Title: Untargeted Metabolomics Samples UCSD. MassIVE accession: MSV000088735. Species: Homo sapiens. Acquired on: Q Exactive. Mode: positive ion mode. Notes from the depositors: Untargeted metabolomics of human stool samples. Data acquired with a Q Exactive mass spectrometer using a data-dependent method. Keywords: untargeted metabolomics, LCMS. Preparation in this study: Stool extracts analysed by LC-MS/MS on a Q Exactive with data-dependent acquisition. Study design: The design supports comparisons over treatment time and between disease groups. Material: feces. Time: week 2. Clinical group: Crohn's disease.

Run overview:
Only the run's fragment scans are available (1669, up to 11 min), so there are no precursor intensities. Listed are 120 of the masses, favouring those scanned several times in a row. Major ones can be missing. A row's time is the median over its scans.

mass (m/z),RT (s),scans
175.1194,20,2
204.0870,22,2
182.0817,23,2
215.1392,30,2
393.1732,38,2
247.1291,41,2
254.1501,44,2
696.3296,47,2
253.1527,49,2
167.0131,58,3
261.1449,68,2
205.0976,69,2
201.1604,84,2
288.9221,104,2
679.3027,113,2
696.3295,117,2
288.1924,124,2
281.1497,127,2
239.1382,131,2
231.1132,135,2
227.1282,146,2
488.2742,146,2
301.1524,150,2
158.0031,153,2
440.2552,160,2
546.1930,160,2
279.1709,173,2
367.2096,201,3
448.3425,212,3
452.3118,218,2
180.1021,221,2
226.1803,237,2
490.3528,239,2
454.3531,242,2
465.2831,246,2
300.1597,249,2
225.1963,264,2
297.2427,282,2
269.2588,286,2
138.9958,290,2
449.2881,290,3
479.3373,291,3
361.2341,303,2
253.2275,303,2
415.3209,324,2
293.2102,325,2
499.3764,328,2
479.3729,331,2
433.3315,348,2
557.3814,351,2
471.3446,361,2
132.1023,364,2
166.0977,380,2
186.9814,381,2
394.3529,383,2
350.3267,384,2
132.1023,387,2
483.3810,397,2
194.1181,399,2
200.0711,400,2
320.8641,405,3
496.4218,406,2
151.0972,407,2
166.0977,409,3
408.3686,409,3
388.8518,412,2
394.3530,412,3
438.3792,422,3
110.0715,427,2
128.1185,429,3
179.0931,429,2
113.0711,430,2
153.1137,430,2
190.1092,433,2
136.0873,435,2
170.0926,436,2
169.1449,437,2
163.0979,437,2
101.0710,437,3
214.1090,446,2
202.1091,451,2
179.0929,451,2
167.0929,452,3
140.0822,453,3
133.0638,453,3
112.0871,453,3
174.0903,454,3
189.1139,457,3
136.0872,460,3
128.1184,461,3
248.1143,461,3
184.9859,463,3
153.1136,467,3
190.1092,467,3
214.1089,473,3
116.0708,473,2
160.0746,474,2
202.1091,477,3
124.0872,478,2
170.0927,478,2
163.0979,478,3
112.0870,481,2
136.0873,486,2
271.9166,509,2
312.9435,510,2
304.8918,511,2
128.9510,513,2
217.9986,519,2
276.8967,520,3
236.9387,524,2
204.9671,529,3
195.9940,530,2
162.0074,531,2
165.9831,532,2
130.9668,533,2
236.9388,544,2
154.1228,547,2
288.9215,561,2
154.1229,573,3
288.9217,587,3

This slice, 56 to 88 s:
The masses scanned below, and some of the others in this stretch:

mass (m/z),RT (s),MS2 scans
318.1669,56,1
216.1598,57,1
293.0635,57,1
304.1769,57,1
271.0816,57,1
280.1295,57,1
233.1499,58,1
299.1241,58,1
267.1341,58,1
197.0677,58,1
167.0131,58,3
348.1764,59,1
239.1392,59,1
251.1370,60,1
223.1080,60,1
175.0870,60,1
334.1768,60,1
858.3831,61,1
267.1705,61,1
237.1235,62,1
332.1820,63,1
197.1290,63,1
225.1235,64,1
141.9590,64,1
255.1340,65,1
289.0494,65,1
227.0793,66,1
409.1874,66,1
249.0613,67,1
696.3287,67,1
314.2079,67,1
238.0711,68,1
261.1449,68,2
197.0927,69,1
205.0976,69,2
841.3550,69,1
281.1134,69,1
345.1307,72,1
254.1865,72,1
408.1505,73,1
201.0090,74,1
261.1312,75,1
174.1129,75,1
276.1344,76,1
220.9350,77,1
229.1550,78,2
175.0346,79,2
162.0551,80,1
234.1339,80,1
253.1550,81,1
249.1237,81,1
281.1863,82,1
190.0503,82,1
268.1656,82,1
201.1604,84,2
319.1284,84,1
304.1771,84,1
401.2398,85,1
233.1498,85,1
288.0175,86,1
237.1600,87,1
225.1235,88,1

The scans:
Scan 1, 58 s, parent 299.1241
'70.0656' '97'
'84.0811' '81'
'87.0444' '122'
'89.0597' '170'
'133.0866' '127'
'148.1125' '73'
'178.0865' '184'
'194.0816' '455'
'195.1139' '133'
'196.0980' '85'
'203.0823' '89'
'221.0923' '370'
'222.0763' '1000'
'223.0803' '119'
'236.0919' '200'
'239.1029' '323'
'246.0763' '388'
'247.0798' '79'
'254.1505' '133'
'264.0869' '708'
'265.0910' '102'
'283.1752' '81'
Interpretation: Ion formula probably C13H19N2O6+. (p = 0.74).
Assigned peaks:
264.0869 = C13H14NO5+ (H2O + NH3 lost)
246.0763 = C13H12NO4+ (2 H2O + NH3 lost)
239.1029 = C11H15N2O4+ (C2H4O2 lost)
236.0919 = C12H14NO4+ (CH5NO2 lost)
222.0763 = C11H12NO4+ (C2H7NO2 lost)
221.0923 = C11H13N2O3+ (C2H6O3 lost)
203.0823 = C11H11N2O2+
196.0980 = C10H14NO3+ (C3H5NO3 lost)
195.1139 = C10H15N2O2+ (C3H4O4 lost)
194.0816 = C10H12NO3+ (C3H7NO3 lost)
178.0865 = C10H12NO2+ (C3H7NO4 lost)
148.1125 = C10H14N+ (C3H5NO6 lost)
133.0866 = C6H13O3+ (C7H6N2O3 lost)
89.0597 = C4H9O2+
87.0444 = C4H7O2+
84.0811 = C5H10N+
70.0656 = C4H8N+
Possible structures for C13H15NO6 [M+NH4]+ (probability):
0.16 O=C(O)CCc1cc(O)c2n(c1=O)C(C(=O)O)CCC2
0.84 not listed

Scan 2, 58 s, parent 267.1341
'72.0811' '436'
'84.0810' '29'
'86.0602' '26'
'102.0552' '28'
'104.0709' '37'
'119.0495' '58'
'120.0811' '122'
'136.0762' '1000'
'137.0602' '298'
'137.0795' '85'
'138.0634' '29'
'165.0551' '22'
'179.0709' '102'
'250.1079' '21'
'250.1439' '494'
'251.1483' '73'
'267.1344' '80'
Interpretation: C13H19N2O4+; most likely C13H18N2O4 as [M+H]+. No structure assigned. (p = 0.97). Class: Carboxylic acids and derivatives.
Assigned peaks:
267.1344 = precursor
179.0709 = C10H11O3+ (C3H8N2O lost)
137.0602 = C8H9O2+ (C5H10N2O2 lost)
136.0762 = C8H10NO+ (C5H9NO3 lost)
120.0811 = C8H10N+ (C5H9NO4 lost)
119.0495 = C8H7O+ (C5H12N2O3 lost)
72.0811 = C4H10N+ (C9H9NO4 lost)

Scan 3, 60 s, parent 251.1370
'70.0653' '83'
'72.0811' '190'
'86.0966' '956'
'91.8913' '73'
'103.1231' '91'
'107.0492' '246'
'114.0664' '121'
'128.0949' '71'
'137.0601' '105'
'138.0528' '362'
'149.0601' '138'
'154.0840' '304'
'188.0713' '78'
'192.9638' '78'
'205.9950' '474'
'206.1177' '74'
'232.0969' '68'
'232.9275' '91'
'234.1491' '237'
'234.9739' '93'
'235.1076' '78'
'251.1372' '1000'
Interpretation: C11H20N2NaO3+; most likely C11H20N2O3 as [M+Na]+. No structure assigned. (p = 0.88). Class: Carboxylic acids and derivatives. This scan alone may not settle the call.
Assigned peaks:
251.1372 = precursor
154.0840 = C6H13NNaO2+ (C5H7NO lost)
149.0601 = C9H9O2+
138.0528 = C5H9NNaO2+ (C6H11NO lost)
137.0601 = C8H9O2+
107.0492 = C7H7O+
103.1231 = C5H15N2+ (C6H5NaO3 lost)
86.0966 = C5H12N+ (C6H8NNaO3 lost)
72.0811 = C4H10N+ (C7H10NNaO3 lost)
70.0653 = C4H8N+ (C7H12NNaO3 lost)
Possible structures for C11H20N2O3 [M+Na]+ (probability):
0.12 Leucylproline, CC(C)CC(N)C(=O)N1CCCC1C(=O)O
0.04 Pro-ile, CCC(C)C(NC(=O)C1CCCN1)C(=O)O
0.04 H-Ile-Pro-OH, CCC(C)C(N)C(=O)N1CCCC1C(=O)O
0.80 not listed

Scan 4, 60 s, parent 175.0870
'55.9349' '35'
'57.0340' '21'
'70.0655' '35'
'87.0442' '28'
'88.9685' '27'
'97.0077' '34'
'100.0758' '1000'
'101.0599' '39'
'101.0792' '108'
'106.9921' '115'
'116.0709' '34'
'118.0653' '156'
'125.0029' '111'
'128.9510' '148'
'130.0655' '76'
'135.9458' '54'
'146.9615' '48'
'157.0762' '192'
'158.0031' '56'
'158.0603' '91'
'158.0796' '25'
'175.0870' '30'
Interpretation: C10H11N2O+; most likely C10H10N2O as [M+H]+. No structure assigned.

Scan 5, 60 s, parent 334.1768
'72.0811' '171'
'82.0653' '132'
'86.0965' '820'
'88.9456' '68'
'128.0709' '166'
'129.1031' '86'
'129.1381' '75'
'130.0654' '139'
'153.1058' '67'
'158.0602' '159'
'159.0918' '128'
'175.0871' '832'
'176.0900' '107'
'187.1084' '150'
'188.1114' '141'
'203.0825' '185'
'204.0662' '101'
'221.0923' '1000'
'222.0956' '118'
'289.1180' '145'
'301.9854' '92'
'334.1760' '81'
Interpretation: C17H24N3O4+; most likely C17H23N3O4 as [M+H]+. No structure assigned. (p = 0.94).
Assigned peaks:
334.1760 = precursor
289.1180 = C15H17N2O4+ (C2H7N lost)
221.0923 = C11H13N2O3+ (C6H11NO lost)
204.0662 = C11H10NO3+ (C6H14N2O lost)
203.0825 = C11H11N2O2+ (C6H13NO2 lost)
187.1084 = C8H15N2O3+ (C9H9NO lost)
175.0871 = C10H11N2O+ (C7H13NO3 lost)
159.0918 = C10H11N2+ (C7H13NO4 lost)
158.0602 = C10H8NO+ (C7H16N2O3 lost)
130.0654 = C9H8N+
129.1381 = C7H17N2+
129.1031 = C6H13N2O+
128.0709 = C6H10NO2+
86.0965 = C5H12N+
82.0653 = C5H8N+
72.0811 = C4H10N+
Possible structures for C17H23N3O4 [M+H]+ (probability):
0.11 CC(C)CC(N)C(=O)NC(CC1C(=O)Nc2ccccc21)C(=O)O (in silico)
0.89 not listed

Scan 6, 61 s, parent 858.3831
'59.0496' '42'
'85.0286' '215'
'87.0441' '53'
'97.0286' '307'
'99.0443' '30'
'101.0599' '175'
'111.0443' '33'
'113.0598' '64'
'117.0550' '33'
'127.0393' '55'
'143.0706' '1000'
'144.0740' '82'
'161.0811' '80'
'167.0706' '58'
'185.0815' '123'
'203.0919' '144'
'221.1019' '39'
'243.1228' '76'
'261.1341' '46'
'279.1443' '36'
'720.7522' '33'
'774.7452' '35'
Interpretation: Ion formula probably C33H64NO24+. (p = 0.58).
Assigned peaks:
261.1341 = C12H21O6+
243.1228 = C12H19O5+
203.0919 = C9H15O5+
185.0815 = C9H13O4+
167.0706 = C9H11O3+
161.0811 = C7H13O4+
143.0706 = C7H11O3+
127.0393 = C6H7O3+
113.0598 = C6H9O2+
101.0599 = C5H9O2+
97.0286 = C5H5O2+
87.0441 = C4H7O2+
85.0286 = C4H5O2+
59.0496 = C3H7O+

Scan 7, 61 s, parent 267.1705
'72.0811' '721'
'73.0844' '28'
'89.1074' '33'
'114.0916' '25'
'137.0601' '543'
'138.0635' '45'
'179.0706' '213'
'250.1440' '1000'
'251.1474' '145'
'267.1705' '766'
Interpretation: [M+H]+ of C14H22N2O3, probably COc1cc(CCC(=O)NCCCCN)ccc1O. (p = 0.77). Class: Phenols.
Assigned peaks:
267.1705 = precursor
250.1440 = C14H20NO3+ (NH3 lost)
179.0706 = C10H11O3+ (*C(=O)CCc1ccc(O)c(OC)c1)
137.0601 = C8H9O2+ (*Cc1ccc(O)c(OC)c1)
72.0811 = C4H10N+ (*CCCCN)
Possible structures for C14H22N2O3 [M+H]+ (probability):
0.77 COc1cc(CCC(=O)NCCCCN)ccc1O
0.23 not listed

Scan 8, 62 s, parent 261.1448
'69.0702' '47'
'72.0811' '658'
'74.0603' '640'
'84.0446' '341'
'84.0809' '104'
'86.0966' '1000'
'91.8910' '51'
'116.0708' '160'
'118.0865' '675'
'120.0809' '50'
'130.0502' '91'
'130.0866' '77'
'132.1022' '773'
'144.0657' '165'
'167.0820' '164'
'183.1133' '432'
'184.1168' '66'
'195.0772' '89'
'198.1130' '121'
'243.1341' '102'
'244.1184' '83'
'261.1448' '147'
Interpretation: [M+H]+ of C11H20N2O5; a weak lead is gamma-Glutamylleucine, CC(C)CC(NC(=O)CCC(N)C(=O)O)C(=O)O or something close to it. (p = 0.61).
Assigned peaks:
261.1448 = precursor
244.1184 = C11H18NO5+ (NH3 lost)
243.1341 = C11H19N2O4+ (H2O lost)
198.1130 = C10H16NO3+ (CH5NO2 lost)
195.0772 = C9H11N2O3+
183.1133 = C9H15N2O2+ (C2H6O3 lost)
167.0820 = C8H11N2O2+
144.0657 = C6H10NO3+ (C5H11NO2 lost)
132.1022 = C6H14NO2+ (C5H7NO3 lost)
130.0866 = C6H12NO2+ (C5H9NO3 lost)
130.0502 = C5H8NO3+ (C6H13NO2 lost)
120.0809 = C8H10N+
118.0865 = C5H12NO2+ (C6H9NO3 lost)
116.0708 = C5H10NO2+ (C6H11NO3 lost)
86.0966 = C5H12N+ (C6H9NO5 lost)
84.0809 = C5H10N+ (C6H11NO5 lost)
84.0446 = C4H6NO+ (C7H15NO4 lost)
74.0603 = C3H8NO+ (C8H13NO4 lost)
72.0811 = C4H10N+ (C7H11NO5 lost)
69.0702 = C5H9+ (C6H12N2O5 lost)
Possible structures for C11H20N2O5 [M+H]+ (probability):
0.20 gamma-Glu-Ile, CCC(C)C(NC(=O)CCC(N)C(=O)O)C(=O)O
0.20 gamma-Glutamylleucine, CC(C)CC(NC(=O)CCC(N)C(=O)O)C(=O)O
0.04 2-[[(4S)-4-amino-4-carboxybutanoyl]amino]hexanoic acid, CCCCC(NC(=O)CCC(N)C(=O)O)C(=O)O
0.56 not listed

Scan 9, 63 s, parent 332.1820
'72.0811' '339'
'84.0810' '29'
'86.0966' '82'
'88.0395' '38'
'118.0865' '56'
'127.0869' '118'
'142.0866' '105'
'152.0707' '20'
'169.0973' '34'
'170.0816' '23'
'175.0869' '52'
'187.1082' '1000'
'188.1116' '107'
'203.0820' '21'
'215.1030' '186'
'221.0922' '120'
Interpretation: [M+H]+ of C14H25N3O6; a weak lead is Asp-Val-Val, CC(C)C(NC(=O)C(NC(=O)C(N)CC(=O)O)C(C)C)C(=O)O or something close to it. (p = 0.62). Class: Polypeptides.
Assigned peaks:
221.0922 = C11H13N2O3+
215.1030 = C9H15N2O4+ (C5H11NO2 lost)
187.1082 = C8H15N2O3+ (C6H11NO3 lost)
175.0869 = C10H11N2O+
142.0866 = C7H12NO2+ (C7H14N2O4 lost)
127.0869 = C6H11N2O+
118.0865 = C5H12NO2+
86.0966 = C5H12N+
72.0811 = C4H10N+

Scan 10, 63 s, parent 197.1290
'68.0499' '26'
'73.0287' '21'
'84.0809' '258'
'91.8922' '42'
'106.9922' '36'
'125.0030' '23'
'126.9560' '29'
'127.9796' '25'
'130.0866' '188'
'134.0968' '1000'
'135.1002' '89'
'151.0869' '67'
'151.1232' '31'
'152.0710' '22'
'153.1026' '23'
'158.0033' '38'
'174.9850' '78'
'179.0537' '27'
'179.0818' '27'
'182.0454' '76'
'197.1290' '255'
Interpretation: [M+H]+ of C10H16N2O2; best candidate, uncertain: alpha-Amino-1H-pyrrole-1-hexanoic acid, NC(CCCCn1cccc1)C(=O)O. (p = 0.52). Class: Carboxylic acids and derivatives.
Assigned peaks:
197.1290 = precursor
151.0869 = C8H11N2O+ (C2H6O lost)
134.0968 = C9H12N+ (CH5NO2 lost)
130.0866 = C6H12NO2+ (C4H5N lost)
84.0809 = C5H10N+ (C5H7NO2 lost)
Possible structures for C10H16N2O2 [M+H]+ (probability):
0.52 alpha-Amino-1H-pyrrole-1-hexanoic acid, NC(CCCCn1cccc1)C(=O)O
0.48 not listed

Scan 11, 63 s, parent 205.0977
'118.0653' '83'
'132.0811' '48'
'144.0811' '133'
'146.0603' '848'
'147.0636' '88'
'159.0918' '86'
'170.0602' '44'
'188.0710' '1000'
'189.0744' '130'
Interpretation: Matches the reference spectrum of Tryptophan. Formula C11H12N2O2, ion [M+H]+, structure NC(Cc1c[nH]c2ccccc12)C(=O)O. Could also be O=C(O)CNCc1c[nH]c2ccccc12.
Assigned peaks:
188.0710 = C11H10NO2+ (NH3 lost)
170.0602 = C11H8NO+ (H2O + NH3 lost)
159.0918 = C10H11N2+ (CH2O2 lost)
146.0603 = C9H8NO+ (C2H5NO lost)
144.0811 = C10H10N+ (CH3NO2 lost)
132.0811 = C9H10N+ (C2H3NO2 lost)
118.0653 = C8H8N+ (C3H5NO2 lost)

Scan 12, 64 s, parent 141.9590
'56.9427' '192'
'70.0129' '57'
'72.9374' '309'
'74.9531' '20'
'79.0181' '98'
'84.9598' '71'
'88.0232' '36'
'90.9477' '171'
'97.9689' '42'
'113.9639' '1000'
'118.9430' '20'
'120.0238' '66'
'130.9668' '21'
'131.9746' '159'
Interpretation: Reads as inorganic or metal-containing ion. (p = 0.80)

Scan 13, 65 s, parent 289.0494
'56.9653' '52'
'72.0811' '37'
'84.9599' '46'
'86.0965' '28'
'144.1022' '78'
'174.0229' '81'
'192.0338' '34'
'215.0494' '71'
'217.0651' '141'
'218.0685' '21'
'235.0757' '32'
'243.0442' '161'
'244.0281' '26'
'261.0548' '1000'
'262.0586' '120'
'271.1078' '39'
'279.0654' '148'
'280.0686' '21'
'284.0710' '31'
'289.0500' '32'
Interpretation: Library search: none. Tentative formulas, best first: C10H13N2O6S+ 0.62; C13H10ClN4O2+ 0.17. The first would be C10H12N2O6S as [M+H]+. If C10H13N2O6S+: assigned ions: 261.0548 C9H13N2O5S+, 243.0442 C9H11N2O4S+, 217.0651 C8H13N2O3S+, 215.0494 C8H11N2O3S+, 174.0229 C6H8NO3S+. Neutral losses: CO to 261.0548, CH2O2 to 243.0442.

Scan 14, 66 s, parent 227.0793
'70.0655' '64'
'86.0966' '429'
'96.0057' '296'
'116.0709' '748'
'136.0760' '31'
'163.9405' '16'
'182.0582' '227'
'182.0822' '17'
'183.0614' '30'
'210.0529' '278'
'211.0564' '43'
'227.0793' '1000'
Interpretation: Elutes with scan 11, and the two masses fit one molecule, C11H12N2O2, as [M+H]+ there and [M+Na]+ here. [M+Na]+ of C11H12N2O2; best candidate, uncertain: Tryptophan, NC(Cc1c[nH]c2ccccc12)C(=O)O. (p = 0.57).
Assigned peaks:
227.0793 = precursor
210.0529 = C11H9NNaO2+ (NH3 lost)
182.0582 = C10H9NNaO+ (CH3NO lost)
136.0760 = C8H10NO+ (C3H2NNaO lost)
116.0709 = C5H10NO2+ (C6H2NNa lost)
96.0057 = C2H3NNaO2+ (C9H9N lost)
70.0655 = C4H8N+ (C7H4NNaO2 lost)
Possible structures for C11H12N2O2 [M+Na]+ (probability):
0.57 Tryptophan, NC(Cc1c[nH]c2ccccc12)C(=O)O
0.43 not listed

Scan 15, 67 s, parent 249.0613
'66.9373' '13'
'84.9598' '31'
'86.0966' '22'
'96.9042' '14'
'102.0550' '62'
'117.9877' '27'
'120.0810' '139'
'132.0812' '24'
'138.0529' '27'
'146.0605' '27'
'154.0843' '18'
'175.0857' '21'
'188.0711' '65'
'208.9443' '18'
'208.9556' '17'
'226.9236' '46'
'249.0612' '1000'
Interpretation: Elutes with scan 11, and together they fit one molecule, C11H12N2O2, as [M+H]+ there and [M+2Na-H]+ here. Without that clue: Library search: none. No formula scored well. By mass alone: 102.0550 C4H8NO2+.

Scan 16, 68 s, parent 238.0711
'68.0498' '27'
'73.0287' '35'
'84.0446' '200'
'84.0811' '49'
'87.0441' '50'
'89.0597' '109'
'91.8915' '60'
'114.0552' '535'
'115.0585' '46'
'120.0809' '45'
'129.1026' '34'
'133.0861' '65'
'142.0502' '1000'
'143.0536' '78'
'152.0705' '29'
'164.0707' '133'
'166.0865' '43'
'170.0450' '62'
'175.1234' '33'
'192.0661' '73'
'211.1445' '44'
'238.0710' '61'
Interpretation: [M+H]+ of C11H11NO5; best candidate, uncertain: O=C(CN1C(=O)CCC1C(=O)O)c1ccco1. (p = 0.68). Class: Carboxylic acids and derivatives.
Assigned peaks:
238.0710 = precursor
192.0661 = C10H10NO3+ (CH2O2 lost)
170.0450 = C7H8NO4+ (C4H4O lost)
166.0865 = C9H12NO2+ (C2O3 lost)
164.0707 = C9H10NO2+ (C2H2O3 lost)
142.0502 = C6H8NO3+ (C5H4O2 lost)
120.0809 = C8H10N+ (C3H2O5 lost)
114.0552 = C5H8NO2+ (C6H4O3 lost)
87.0441 = C4H7O2+ (C7H5NO3 lost)
84.0446 = C4H6NO+ (C7H6O4 lost)
Possible structures for C11H11NO5 [M+H]+ (probability):
0.68 O=C(CN1C(=O)CCC1C(=O)O)c1ccco1
0.32 not listed

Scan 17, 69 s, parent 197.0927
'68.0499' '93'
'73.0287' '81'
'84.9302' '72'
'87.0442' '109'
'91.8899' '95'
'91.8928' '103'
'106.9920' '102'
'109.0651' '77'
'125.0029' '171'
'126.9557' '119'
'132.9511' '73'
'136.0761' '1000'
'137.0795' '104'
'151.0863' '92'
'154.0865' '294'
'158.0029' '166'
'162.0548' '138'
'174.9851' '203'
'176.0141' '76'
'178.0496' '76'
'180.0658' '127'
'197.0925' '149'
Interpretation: Composition C9H13N2O3+; not identified further. (p = 0.99).
Assigned peaks:
197.0925 = precursor
180.0658 = C9H10NO3+ (NH3 lost)
162.0548 = C9H8NO2+ (H2O + NH3 lost)
154.0865 = C8H12NO2+ (HNCO lost)
151.0863 = C8H11N2O+ (CH2O2 lost)
136.0761 = C8H10NO+ (CH3NO2 lost)
109.0651 = C7H9O+ (C2H4N2O2 lost)
87.0442 = C4H7O2+ (C5H6N2O lost)
73.0287 = C3H5O2+ (C6H8N2O lost)
68.0499 = C4H6N+ (C5H7NO3 lost)

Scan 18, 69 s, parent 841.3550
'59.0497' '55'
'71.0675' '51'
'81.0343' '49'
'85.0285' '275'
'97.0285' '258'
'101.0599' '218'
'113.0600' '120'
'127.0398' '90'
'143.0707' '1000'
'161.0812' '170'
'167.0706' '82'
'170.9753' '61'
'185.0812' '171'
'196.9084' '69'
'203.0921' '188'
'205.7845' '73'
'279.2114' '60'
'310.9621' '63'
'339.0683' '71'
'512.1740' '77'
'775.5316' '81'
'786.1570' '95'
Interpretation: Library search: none. No formula scored well. By mass alone: 167.0706 C9H11O3+, 161.0812 C7H13O4+, 143.0707 C7H11O3+, 113.0600 C6H9O2+, 101.0599 C5H9O2+, 97.0285 C5H5O2+, 85.0285 C4H5O2+, 59.0497 C3H7O+.

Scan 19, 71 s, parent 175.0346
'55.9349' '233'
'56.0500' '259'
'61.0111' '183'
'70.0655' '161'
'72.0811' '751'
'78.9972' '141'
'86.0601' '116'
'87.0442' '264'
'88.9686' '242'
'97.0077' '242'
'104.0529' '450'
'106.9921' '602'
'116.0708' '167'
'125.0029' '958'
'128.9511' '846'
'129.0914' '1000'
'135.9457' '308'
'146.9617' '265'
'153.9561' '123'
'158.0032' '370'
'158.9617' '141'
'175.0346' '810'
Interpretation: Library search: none. No formula scored well.

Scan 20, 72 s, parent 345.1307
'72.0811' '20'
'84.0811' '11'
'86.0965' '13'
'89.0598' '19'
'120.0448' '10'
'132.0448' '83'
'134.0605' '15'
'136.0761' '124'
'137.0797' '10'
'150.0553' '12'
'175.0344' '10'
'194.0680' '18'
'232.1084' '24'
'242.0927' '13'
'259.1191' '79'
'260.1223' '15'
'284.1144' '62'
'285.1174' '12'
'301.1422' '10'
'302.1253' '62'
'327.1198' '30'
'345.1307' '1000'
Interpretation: Ion formula probably C14H21N2O8+. This scan alone may not settle the call. (p = 0.63).
Assigned peaks:
345.1307 = precursor
327.1198 = C14H19N2O7+ (H2O lost)
284.1144 = C13H18NO6+ (CH3NO2 lost)
194.0680 = C9H10N2O3+•
175.0344 = C5H7N2O5+ (C9H14O3 lost)
150.0553 = C8H8NO2+ (C6H13NO6 lost)
136.0761 = C8H10NO+
134.0605 = C8H8NO+
132.0448 = C8H6NO+
120.0448 = C7H6NO+
89.0598 = C4H9O2+
86.0965 = C5H12N+
84.0811 = C5H10N+
72.0811 = C4H10N+

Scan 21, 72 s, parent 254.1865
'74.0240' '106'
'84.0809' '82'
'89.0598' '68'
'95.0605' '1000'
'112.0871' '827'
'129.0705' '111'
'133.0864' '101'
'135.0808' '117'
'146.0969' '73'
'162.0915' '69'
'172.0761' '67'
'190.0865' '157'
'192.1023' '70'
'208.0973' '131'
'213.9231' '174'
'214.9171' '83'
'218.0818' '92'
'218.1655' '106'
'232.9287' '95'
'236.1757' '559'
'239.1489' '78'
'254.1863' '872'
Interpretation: C13H24N3O2+; most likely C13H23N3O2 as [M+H]+. No structure assigned. (p = 0.94). Class: Fatty Acyls.
Assigned peaks:
254.1863 = precursor
236.1757 = C13H22N3O+ (H2O lost)
218.1655 = C13H20N3+ (2 H2O lost)
162.0915 = C10H12NO+
146.0969 = C10H12N+
135.0808 = C9H11O+ (C4H13N3O lost)
129.0705 = C10H9+
112.0871 = C5H10N3+ (C8H14O2 lost)
95.0605 = C5H7N2+ (C8H17NO2 lost)
84.0809 = C5H10N+ (C8H14N2O2 lost)
74.0240 = C2H4NO2+ (C11H20N2 lost)

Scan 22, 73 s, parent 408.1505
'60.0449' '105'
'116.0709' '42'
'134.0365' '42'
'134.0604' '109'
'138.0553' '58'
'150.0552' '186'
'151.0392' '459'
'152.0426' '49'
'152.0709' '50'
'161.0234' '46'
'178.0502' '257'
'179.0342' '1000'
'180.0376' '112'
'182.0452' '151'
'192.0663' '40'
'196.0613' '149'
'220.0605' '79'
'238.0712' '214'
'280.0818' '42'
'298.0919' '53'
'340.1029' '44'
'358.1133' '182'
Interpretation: C16H26NO11+; most likely C16H25NO11 as [M+H]+. No structure assigned. (p = 0.89). Class: Organooxygen compounds.
Assigned peaks:
358.1133 = C15H20NO9+
340.1029 = C15H18NO8+
298.0919 = C13H16NO7+
280.0818 = C13H14NO6+
220.0605 = C11H10NO4+
196.0613 = C9H10NO4+
192.0663 = C10H10NO3+
182.0452 = C8H8NO4+
179.0342 = C9H7O4+
178.0502 = C9H8NO3+
161.0234 = C9H5O3+
152.0709 = C8H10NO2+
151.0392 = C8H7O3+
150.0552 = C8H8NO2+
138.0553 = C7H8NO2+
134.0604 = C8H8NO+
116.0709 = C5H10NO2+
60.0449 = C2H6NO+
Possible structures for C16H25NO11 [M+H]+ (probability):
0.08 COC1(C(=O)O)CC(O)C(NC(C)=O)C(C(OC(C)=O)C(O)COC(C)=O)O1 (in silico)
0.04 COC1(C(=O)O)CC(OC(C)=O)C(NC(C)=O)C(C(O)C(O)COC(C)=O)O1
0.88 not listed

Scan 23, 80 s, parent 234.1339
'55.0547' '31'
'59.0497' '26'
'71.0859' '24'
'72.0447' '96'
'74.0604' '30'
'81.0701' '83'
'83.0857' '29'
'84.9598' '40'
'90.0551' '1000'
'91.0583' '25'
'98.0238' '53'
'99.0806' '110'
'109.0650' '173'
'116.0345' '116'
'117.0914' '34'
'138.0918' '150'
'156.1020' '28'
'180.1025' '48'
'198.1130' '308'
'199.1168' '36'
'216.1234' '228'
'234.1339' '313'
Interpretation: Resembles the [M+H]+ spectrum of pantothenic acid (CC(C)(CO)C(O)C(=O)NCCC(=O)O, m/z 220.1179); the precursor differs by +CH2. Formula C10H19NO5, [M+H]+. The formula is firmer than the structure.
Assigned peaks:
234.1339 = precursor
216.1234 = C10H18NO4+ (H2O lost)
198.1130 = C10H16NO3+ (2 H2O lost)
156.1020 = C8H14NO2+ (C2H6O3 lost)
138.0918 = C8H12NO+
117.0914 = C6H13O2+ (C4H7NO3 lost)
116.0345 = C4H6NO3+ (C6H14O2 lost)
109.0650 = C7H9O+
99.0806 = C6H11O+ (C4H9NO4 lost)
98.0238 = C4H4NO2+
90.0551 = C3H8NO2+ (C7H12O3 lost)
83.0857 = C6H11+ (C4H9NO5 lost)
81.0701 = C6H9+ (C4H11NO5 lost)
74.0604 = C3H8NO+ (C7H12O4 lost)
72.0447 = C3H6NO+ (C7H14O4 lost)
71.0859 = C5H11+ (C5H9NO5 lost)
59.0497 = C3H7O+ (C7H13NO4 lost)
55.0547 = C4H7+ (C6H13NO5 lost)

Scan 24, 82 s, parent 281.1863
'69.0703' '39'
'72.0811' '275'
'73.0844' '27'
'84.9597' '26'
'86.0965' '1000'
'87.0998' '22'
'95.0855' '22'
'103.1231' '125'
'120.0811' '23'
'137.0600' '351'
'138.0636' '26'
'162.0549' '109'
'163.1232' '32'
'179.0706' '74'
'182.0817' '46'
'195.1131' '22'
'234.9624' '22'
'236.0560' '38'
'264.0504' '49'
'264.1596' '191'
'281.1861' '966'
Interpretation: C15H25N2O3+; most likely C15H24N2O3 as [M+H]+. No structure assigned. (p = 0.94). Class: Phenols.
Assigned peaks:
281.1861 = precursor
264.1596 = C15H22NO3+ (NH3 lost)
182.0817 = C9H12NO3+ (C6H13N lost)
179.0706 = C10H11O3+ (C5H14N2 lost)
137.0600 = C8H9O2+ (C7H16N2O lost)
103.1231 = C5H15N2+ (C10H10O3 lost)
86.0965 = C5H12N+ (C10H13NO3 lost)
72.0811 = C4H10N+
Possible structures for C15H24N2O3 [M+H]+ (probability):
0.21 COc1cc(CCC(=O)NCCCCCN)ccc1O (in silico)
0.79 not listed

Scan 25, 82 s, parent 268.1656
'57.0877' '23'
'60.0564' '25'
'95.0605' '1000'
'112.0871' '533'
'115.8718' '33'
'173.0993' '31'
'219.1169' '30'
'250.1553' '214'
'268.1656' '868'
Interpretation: C13H22N3O3+; most likely C13H21N3O3 as [M+H]+. No structure assigned. (p = 0.99). Class: Fatty Acyls.
Assigned peaks:
268.1656 = precursor
250.1553 = C13H20N3O2+ (H2O lost)
112.0871 = C5H10N3+ (C8H12O3 lost)
95.0605 = C5H7N2+ (C8H15NO3 lost)
Possible structures for C13H21N3O3 [M+H]+ (probability):
0.18 O=C(O)CCCCCCC(=O)NCCc1cnc[nH]1 (in silico)
0.82 not listed

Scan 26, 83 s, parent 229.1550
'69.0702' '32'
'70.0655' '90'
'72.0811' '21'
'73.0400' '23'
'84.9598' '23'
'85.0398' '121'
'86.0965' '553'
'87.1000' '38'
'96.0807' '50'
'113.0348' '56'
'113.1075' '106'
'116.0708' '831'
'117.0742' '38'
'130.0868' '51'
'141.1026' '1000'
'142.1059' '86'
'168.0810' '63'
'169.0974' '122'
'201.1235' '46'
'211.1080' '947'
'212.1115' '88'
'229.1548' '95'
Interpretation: C11H21N2O3+; most likely C11H20N2O3 as [M+H]+. No structure assigned. (p = 0.94). Class: Carboxylic acids and derivatives.
Assigned peaks:
229.1548 = precursor
201.1235 = C9H17N2O3+ (C2H4 lost)
169.0974 = C8H13N2O2+ (C3H8O lost)
141.1026 = C7H13N2O+ (C4H8O2 lost)
130.0868 = C6H12NO2+ (C5H9NO lost)
116.0708 = C5H10NO2+ (C6H11NO lost)
113.1075 = C6H13N2+ (C5H8O3 lost)
113.0348 = C4H5N2O2+ (C7H16O lost)
96.0807 = C6H10N+ (C5H11NO3 lost)
86.0965 = C5H12N+ (C6H9NO3 lost)
85.0398 = C3H5N2O+ (C8H16O2 lost)
70.0655 = C4H8N+ (C7H13NO3 lost)

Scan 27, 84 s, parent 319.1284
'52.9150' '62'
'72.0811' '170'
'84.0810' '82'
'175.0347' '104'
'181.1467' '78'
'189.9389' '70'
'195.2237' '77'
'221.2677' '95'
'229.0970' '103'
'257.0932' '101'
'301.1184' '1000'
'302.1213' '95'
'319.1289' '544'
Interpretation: Ion formula probably C16H19N2O5+. (p = 0.81).
Assigned peaks:
319.1289 = precursor
301.1184 = C16H17N2O4+ (H2O lost)
257.0932 = C14H13N2O3+ (C2H6O2 lost)
229.0970 = C13H13N2O2+ (C3H6O3 lost)
175.0347 = C5H7N2O5+ (C11H12 lost)
84.0810 = C5H10N+
72.0811 = C4H10N+
Possible structures for C16H18N2O5 [M+H]+ (probability):
0.07 OCc1cc2c([nH]c3ccccc32)c(C(O)C(O)C(O)CO)n1
0.05 1-(1H-perimidin-2-yl)pentane-1,2,3,4,5-pentol, OCC(O)C(O)C(O)C(O)C1=Nc2cccc3cccc(c23)N1
0.88 not listed

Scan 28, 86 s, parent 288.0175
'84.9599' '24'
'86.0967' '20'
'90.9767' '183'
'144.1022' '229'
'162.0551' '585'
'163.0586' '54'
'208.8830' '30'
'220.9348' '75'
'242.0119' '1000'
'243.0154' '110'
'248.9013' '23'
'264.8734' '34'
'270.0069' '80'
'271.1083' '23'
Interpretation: C10H10NO7S+; most likely C10H9NO7S as [M+H]+. No structure assigned. (p = 0.97).
Assigned peaks:
270.0069 = C10H8NO6S+ (H2O lost)
242.0119 = C9H8NO5S+ (CH2O2 lost)
162.0551 = C9H8NO2+ (CH2O5S lost)
Possible structures for C10H9NO7S [M+H]+ (probability):
0.11 O=C(O)CC1C(=O)Nc2ccc(OS(=O)(=O)O)cc21 (in silico)
0.89 not listed

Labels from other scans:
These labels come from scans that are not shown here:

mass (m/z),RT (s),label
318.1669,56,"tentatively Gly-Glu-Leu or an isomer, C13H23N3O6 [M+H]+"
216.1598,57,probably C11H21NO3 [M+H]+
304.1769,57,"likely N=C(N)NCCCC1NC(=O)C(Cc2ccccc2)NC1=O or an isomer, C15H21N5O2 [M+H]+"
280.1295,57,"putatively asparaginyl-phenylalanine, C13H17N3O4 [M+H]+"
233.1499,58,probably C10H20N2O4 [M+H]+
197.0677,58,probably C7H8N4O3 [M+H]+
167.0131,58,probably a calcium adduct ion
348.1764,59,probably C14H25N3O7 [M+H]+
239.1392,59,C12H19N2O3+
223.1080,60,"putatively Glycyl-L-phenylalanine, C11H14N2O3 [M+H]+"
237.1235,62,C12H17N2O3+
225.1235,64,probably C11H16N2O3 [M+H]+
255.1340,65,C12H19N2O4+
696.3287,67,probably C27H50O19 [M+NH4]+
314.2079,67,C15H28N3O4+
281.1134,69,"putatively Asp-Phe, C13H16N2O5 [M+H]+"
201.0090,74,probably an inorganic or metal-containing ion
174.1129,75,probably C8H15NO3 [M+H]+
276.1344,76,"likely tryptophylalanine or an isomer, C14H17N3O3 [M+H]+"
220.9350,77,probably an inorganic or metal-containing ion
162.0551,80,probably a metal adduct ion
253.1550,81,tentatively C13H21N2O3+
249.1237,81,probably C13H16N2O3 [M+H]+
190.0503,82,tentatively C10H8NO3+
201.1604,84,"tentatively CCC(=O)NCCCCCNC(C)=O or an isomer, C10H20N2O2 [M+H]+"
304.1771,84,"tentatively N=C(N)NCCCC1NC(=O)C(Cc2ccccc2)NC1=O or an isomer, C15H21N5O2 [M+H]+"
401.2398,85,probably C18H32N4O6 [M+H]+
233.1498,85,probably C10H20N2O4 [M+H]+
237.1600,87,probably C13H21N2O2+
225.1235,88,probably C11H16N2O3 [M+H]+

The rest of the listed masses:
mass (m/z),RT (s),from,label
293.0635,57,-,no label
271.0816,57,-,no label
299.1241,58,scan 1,tentatively C13H19N2O6+
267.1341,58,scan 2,probably C13H18N2O4 [M+H]+
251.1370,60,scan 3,probably C11H20N2O3 [M+Na]+
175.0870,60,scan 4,probably C10H10N2O [M+H]+
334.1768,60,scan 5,probably C17H23N3O4 [M+H]+
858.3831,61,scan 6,tentatively C33H64NO24+
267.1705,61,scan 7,"likely COc1cc(CCC(=O)NCCCCN)ccc1O, C14H22N2O3 [M+H]+"
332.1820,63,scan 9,"tentatively Asp-Val-Val or an isomer, C14H25N3O6 [M+H]+"
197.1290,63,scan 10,"tentatively alpha-Amino-1H-pyrrole-1-hexanoic acid, C10H16N2O2 [M+H]+"
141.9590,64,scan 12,probably an inorganic or metal-containing ion
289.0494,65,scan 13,no label
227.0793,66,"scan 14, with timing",probably [M+Na]+ of the molecule that gives 205.0976 (putatively Tryptophan or an isomer)
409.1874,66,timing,probably [2M+H]+ of the molecule that gives 205.0976 (putatively Tryptophan or an isomer)
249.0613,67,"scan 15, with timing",probably [M+2Na-H]+ of the molecule that gives 205.0976 (putatively Tryptophan or an isomer)
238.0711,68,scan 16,"tentatively O=C(CN1C(=O)CCC1C(=O)O)c1ccco1, C11H11NO5 [M+H]+"
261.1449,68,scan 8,"tentatively gamma-Glutamylleucine or an isomer, C11H20N2O5 [M+H]+"
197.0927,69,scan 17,C9H13N2O3+
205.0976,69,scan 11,"putatively Tryptophan or an isomer, C11H12N2O2 [M+H]+"
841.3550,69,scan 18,no label
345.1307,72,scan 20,tentatively C14H21N2O8+
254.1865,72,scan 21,probably C13H23N3O2 [M+H]+
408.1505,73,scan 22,probably C16H25NO11 [M+H]+
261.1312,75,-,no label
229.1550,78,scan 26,probably C11H20N2O3 [M+H]+
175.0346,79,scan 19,no label
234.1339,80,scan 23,probably C10H19NO5 [M+H]+
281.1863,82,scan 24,probably C15H24N2O3 [M+H]+
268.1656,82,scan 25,probably C13H21N3O3 [M+H]+
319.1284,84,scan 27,tentatively C16H19N2O5+
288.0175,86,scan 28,probably C10H9NO7S [M+H]+

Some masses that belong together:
- At 69 s, 4 masses probably come from one molecule, putatively Tryptophan or an isomer (C11H12N2O2): 205.0976 [M+H]+, 227.0793 [M+Na]+, 249.0613 [M+2Na-H]+ and 409.1874 [2M+H]+.